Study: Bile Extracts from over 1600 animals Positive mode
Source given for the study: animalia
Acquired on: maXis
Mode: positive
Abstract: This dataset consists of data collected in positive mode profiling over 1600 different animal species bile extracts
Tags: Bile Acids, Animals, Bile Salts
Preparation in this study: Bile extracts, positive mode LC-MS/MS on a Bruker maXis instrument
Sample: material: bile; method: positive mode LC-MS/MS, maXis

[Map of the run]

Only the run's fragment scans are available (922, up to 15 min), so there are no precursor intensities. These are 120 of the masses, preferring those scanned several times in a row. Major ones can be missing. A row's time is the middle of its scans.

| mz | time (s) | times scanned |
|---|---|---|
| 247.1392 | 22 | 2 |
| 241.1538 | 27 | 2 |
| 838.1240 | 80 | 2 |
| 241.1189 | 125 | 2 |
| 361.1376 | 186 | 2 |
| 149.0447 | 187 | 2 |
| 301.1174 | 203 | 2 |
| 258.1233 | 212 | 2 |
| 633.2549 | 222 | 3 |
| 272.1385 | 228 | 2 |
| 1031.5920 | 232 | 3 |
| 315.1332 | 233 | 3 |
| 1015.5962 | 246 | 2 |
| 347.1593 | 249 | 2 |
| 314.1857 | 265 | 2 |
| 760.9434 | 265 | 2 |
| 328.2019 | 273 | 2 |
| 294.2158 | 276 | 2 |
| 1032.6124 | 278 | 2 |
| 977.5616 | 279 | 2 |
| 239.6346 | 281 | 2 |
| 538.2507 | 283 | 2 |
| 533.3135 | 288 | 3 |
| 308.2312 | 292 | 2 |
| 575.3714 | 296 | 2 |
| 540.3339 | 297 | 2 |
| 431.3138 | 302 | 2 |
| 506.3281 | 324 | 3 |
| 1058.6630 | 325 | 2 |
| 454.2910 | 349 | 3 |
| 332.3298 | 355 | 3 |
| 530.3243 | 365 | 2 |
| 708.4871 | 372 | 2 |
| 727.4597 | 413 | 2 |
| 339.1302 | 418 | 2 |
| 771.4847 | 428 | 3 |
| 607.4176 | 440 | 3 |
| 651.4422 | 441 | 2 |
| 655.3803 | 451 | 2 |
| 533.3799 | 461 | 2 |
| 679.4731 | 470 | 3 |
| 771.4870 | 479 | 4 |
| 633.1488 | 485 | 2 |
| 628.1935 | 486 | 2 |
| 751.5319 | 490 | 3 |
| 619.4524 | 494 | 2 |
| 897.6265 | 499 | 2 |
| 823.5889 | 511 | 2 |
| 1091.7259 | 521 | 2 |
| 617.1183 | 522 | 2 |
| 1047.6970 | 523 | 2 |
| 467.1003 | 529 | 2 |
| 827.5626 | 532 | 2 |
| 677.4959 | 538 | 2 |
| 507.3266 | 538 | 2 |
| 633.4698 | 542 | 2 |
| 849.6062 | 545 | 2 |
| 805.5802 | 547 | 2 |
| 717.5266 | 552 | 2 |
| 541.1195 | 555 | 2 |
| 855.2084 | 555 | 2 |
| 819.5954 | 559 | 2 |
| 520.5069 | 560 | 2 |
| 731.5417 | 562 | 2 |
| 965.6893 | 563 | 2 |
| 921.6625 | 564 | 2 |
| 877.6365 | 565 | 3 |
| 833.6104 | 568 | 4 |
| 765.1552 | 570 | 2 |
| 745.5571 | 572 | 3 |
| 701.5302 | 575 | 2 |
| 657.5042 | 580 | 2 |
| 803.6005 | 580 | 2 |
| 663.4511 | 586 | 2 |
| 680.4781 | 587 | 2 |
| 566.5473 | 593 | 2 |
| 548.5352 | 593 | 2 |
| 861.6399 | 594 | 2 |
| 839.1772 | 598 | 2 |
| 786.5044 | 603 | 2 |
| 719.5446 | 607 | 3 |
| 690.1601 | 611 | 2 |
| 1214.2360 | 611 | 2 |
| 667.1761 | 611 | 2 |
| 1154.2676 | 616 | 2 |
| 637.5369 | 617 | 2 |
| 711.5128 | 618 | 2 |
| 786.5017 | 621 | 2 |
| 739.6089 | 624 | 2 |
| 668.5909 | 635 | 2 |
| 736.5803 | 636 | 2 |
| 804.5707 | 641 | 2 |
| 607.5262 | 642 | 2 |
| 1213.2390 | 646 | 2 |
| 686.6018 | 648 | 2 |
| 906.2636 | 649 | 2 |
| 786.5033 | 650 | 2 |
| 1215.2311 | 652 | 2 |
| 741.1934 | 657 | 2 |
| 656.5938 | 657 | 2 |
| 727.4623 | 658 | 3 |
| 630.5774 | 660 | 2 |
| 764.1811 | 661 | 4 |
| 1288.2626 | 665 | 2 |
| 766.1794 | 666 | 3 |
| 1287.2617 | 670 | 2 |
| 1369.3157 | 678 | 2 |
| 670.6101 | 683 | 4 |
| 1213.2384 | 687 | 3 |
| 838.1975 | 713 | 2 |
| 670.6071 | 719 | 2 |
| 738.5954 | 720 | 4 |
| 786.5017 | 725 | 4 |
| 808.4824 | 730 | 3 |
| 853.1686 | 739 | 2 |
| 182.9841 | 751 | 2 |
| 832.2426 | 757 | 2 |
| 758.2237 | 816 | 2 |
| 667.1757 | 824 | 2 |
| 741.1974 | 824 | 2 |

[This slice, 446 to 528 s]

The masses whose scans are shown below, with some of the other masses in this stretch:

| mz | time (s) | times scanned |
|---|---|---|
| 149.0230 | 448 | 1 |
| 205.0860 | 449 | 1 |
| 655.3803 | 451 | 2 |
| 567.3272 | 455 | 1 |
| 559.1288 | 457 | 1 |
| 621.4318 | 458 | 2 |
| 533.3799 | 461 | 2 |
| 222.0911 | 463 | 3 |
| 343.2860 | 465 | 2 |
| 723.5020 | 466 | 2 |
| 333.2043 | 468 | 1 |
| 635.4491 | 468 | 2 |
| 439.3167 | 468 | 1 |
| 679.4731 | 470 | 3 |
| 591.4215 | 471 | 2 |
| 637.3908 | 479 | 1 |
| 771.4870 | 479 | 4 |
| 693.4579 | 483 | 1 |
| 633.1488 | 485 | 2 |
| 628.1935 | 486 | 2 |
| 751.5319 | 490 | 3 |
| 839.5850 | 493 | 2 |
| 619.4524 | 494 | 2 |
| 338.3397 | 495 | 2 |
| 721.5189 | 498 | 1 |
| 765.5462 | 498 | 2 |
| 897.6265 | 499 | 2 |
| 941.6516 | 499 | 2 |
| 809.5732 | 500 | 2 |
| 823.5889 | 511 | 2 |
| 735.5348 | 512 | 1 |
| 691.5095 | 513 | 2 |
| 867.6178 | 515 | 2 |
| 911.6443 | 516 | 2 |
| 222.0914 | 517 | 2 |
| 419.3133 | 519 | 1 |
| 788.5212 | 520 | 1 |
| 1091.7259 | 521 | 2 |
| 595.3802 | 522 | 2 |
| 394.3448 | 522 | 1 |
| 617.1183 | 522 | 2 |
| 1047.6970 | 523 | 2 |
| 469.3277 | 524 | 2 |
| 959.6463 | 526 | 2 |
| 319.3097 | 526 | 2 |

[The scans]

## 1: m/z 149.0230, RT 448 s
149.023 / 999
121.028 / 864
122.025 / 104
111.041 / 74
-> Ion formula C8H5O3+; adduct and structure open.
Peak formulas, by exact mass: 149.023 = C8H5O3+ precursor; 121.028 = C7H5O2+ (CO lost)

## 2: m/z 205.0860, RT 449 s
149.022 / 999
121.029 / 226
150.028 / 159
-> Ion formula C12H13O3+; adduct and structure open.
Candidates for C12H14O4 [M+H-H2O]+, with the chance of each: Monobutyl phthalate, CCCCOC(=O)c1ccccc1C(=O)O: 0.21; not listed: 0.79
Peak formulas, by exact mass: 149.022 = C8H5O3+ (C4H8 lost); 121.029 = C7H5O2+ (C5H8O lost)

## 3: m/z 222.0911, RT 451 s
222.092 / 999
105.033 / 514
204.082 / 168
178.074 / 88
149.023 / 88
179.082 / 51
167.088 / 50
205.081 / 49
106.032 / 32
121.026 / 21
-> Ion formula probably C15H12NO+. This spectrum alone may not be enough to confirm it.
Peak formulas, by exact mass: 222.092 = C15H12NO+ precursor; 105.033 = C7H5O+

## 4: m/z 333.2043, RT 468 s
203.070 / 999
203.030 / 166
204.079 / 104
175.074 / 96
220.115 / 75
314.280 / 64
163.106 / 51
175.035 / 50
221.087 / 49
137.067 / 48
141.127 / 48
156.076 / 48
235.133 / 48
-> Ion formula probably C20H29O4+.
Peak formulas, by exact mass: 235.133 = C14H19O3+ (C6H10O lost); 203.070 = C12H11O3+; 175.074 = C11H11O2+; 141.127 = C9H17O+

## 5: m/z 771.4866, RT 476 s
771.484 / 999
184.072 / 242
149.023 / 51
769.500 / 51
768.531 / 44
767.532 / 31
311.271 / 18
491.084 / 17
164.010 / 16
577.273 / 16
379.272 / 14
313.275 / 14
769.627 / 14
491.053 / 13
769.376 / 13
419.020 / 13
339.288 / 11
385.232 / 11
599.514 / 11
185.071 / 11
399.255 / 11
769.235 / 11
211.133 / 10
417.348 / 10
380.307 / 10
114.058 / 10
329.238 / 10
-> A weak lead: PS 34:5, C40H68NO10P, [M+NH4]+.
Peak formulas, by exact mass: 771.484 = C40H72N2O10P+ precursor; 339.288 = C21H39O3+; 311.271 = C23H35+; 211.133 = C12H19O3+; 164.010 = C4H7NO4P+; 149.023 = C8H5O3+

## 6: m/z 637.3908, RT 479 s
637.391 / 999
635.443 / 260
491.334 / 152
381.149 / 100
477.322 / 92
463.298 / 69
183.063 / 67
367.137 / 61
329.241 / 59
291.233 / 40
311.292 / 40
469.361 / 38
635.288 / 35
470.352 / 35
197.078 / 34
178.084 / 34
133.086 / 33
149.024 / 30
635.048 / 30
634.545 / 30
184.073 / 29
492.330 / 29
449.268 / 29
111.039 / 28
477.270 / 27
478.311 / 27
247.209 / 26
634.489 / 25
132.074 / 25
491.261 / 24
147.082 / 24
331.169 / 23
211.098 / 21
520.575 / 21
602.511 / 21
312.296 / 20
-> Mass differences fit C6H10O4 to 491.334. By mass alone: 133.086 C6H13O3+.

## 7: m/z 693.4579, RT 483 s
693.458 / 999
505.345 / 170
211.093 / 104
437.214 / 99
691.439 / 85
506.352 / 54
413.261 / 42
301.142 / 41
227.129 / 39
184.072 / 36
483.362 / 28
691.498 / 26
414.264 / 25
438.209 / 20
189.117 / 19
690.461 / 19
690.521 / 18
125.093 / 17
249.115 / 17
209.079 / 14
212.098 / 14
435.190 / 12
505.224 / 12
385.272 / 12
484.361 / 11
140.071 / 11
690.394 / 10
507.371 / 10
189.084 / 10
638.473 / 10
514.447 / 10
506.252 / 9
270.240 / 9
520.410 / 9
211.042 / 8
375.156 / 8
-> Ion formula probably C37H66NaO10+. A better scan would help confirm this.

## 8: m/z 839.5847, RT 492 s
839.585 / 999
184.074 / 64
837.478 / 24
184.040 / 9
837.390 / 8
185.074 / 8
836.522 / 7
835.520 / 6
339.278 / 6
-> A weak lead: PC 38:6;O, C46H80NO9P, [M+NH4]+. A better scan would help confirm this.
Peak formulas, by exact mass: 839.585 = C46H84N2O9P+ precursor; 184.074 = C5H15NO4P+

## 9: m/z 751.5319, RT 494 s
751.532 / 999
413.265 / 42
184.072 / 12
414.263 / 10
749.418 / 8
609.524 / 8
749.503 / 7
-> A weak lead: SM 37:6;O3, C42H75N2O7P, [M+H]+. A better scan would help confirm this.
Peak formulas, by exact mass: 751.532 = C42H76N2O7P+ precursor; 184.072 = C5H15NO4P+

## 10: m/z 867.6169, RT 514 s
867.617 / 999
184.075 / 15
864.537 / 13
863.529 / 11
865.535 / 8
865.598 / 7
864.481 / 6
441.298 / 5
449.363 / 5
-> Ion formula probably C48H88N2O9P+.

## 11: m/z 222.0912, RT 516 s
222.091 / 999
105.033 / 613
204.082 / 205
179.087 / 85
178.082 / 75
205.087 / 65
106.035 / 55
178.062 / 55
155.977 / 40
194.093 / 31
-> Ion formula probably C15H12NO+. A better scan would help confirm this.
Peak formulas, by exact mass: 222.091 = C15H12NO+ precursor; 105.033 = C7H5O+

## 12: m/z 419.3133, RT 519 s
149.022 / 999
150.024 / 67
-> Ion formula C26H43O4+; adduct and structure open. Class: Benzene and substituted derivatives.
Peak formulas, by exact mass: 149.022 = C8H5O3+

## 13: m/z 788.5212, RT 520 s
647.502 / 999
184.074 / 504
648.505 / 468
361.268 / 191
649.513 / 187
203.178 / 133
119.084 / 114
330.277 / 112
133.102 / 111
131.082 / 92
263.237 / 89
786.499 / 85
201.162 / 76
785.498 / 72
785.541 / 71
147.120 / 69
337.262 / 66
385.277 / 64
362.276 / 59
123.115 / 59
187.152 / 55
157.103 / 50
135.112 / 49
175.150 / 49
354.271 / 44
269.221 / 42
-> Ion formula C45H75NO8P+; adduct and structure open. Class: Glycerophospholipids.
Peak formulas, by exact mass: 647.502 = C43H67O4+; 330.277 = C22H36NO+; 263.237 = C18H31O+; 203.178 = C15H23+; 201.162 = C15H21+; 133.102 = C10H13+; 119.084 = C9H11+

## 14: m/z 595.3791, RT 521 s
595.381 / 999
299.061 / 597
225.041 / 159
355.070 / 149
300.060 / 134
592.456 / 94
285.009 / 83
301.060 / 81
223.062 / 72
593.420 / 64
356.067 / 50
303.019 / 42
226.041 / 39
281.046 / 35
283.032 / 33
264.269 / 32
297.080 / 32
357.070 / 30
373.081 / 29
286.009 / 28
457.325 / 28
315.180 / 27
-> Reads as siloxane background ion.

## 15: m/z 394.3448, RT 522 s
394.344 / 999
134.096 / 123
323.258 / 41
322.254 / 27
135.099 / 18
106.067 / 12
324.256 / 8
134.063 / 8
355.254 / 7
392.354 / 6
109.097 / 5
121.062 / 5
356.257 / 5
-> Ion C28H44N+, likely [M+H]+ of C28H43N; structure open. Class: Benzene and substituted derivatives. A better scan would help confirm this.
Peak formulas, by exact mass: 394.344 = C28H44N+ precursor; 323.258 = C23H33N+•; 322.254 = C23H32N+ (C5H12 lost); 134.096 = C9H12N+

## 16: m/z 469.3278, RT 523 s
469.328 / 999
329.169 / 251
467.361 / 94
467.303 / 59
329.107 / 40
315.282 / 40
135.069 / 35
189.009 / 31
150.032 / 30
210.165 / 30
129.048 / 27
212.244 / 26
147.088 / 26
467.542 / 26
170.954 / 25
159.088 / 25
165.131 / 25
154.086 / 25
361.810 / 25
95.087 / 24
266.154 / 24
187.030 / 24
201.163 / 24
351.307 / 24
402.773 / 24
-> Ion formula probably C28H46NaO4+.

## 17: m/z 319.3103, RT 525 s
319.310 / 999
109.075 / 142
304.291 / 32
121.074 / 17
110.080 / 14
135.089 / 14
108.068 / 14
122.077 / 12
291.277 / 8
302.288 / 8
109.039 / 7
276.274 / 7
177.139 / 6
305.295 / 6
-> Ion formula probably C21H39N2+. A better scan would help confirm this.
Peak formulas, by exact mass: 319.310 = C21H39N2+ precursor; 291.277 = C19H35N2+ (C2H4 lost); 177.139 = C11H17N2+; 109.075 = C6H9N2+

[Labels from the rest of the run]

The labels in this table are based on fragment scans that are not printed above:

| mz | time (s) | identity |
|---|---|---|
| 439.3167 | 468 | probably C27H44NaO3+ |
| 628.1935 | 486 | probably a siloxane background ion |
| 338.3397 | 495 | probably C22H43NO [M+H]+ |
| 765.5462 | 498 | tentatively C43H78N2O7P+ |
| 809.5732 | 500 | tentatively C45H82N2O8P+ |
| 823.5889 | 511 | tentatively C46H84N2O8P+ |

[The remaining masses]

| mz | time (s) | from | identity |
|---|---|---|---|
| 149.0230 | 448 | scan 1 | C8H5O3+ |
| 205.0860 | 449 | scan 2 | C12H13O3+ |
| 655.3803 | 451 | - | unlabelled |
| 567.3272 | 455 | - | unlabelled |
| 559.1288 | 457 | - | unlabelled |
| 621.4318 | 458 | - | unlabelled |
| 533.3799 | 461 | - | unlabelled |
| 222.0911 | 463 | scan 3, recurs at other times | tentatively C15H12NO+ (perhaps background, or a peak's tail) |
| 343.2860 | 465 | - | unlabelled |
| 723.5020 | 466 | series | likely an ethoxylated polymer, one of a series 44.026 Da apart in neutral mass |
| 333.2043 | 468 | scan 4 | tentatively C20H29O4+ |
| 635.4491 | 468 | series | likely an ethoxylated polymer, one of a series 44.026 Da apart in neutral mass |
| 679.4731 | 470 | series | likely an ethoxylated polymer, one of a series 44.026 Da apart in neutral mass |
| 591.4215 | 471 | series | likely an ethoxylated polymer, one of a series 44.026 Da apart in neutral mass |
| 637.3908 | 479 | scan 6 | unlabelled |
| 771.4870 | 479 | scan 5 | tentatively PS 34:5, C40H68NO10P [M+NH4]+ |
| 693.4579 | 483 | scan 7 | tentatively C37H66NaO10+ |
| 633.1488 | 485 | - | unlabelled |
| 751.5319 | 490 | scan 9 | tentatively SM 37:6;O3, C42H75N2O7P [M+H]+ |
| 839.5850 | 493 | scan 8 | tentatively PC 38:6;O, C46H80NO9P [M+NH4]+ |
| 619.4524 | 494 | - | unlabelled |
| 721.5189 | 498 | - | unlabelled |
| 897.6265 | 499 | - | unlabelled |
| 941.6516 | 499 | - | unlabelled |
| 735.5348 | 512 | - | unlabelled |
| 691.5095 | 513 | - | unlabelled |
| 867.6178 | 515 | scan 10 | tentatively C48H88N2O9P+ |
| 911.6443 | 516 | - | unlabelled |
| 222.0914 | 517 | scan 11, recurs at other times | tentatively C15H12NO+ (perhaps background, or a peak's tail) |
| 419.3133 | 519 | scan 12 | C26H43O4+ |
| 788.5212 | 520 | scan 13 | C45H75NO8P+ |
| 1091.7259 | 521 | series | likely an ethoxylated polymer, one of a series 44.026 Da apart in neutral mass |
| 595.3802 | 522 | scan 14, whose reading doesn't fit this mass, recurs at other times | unlabelled (perhaps background, or a peak's tail) |
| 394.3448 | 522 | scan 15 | probably C28H43N [M+H]+ |
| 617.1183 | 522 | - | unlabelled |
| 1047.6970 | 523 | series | likely an ethoxylated polymer, one of a series 44.026 Da apart in neutral mass |
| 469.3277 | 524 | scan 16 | tentatively C28H46NaO4+ |
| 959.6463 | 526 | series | likely an ethoxylated polymer, one of a series 44.026 Da apart in neutral mass |
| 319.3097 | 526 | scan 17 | tentatively C21H39N2+ |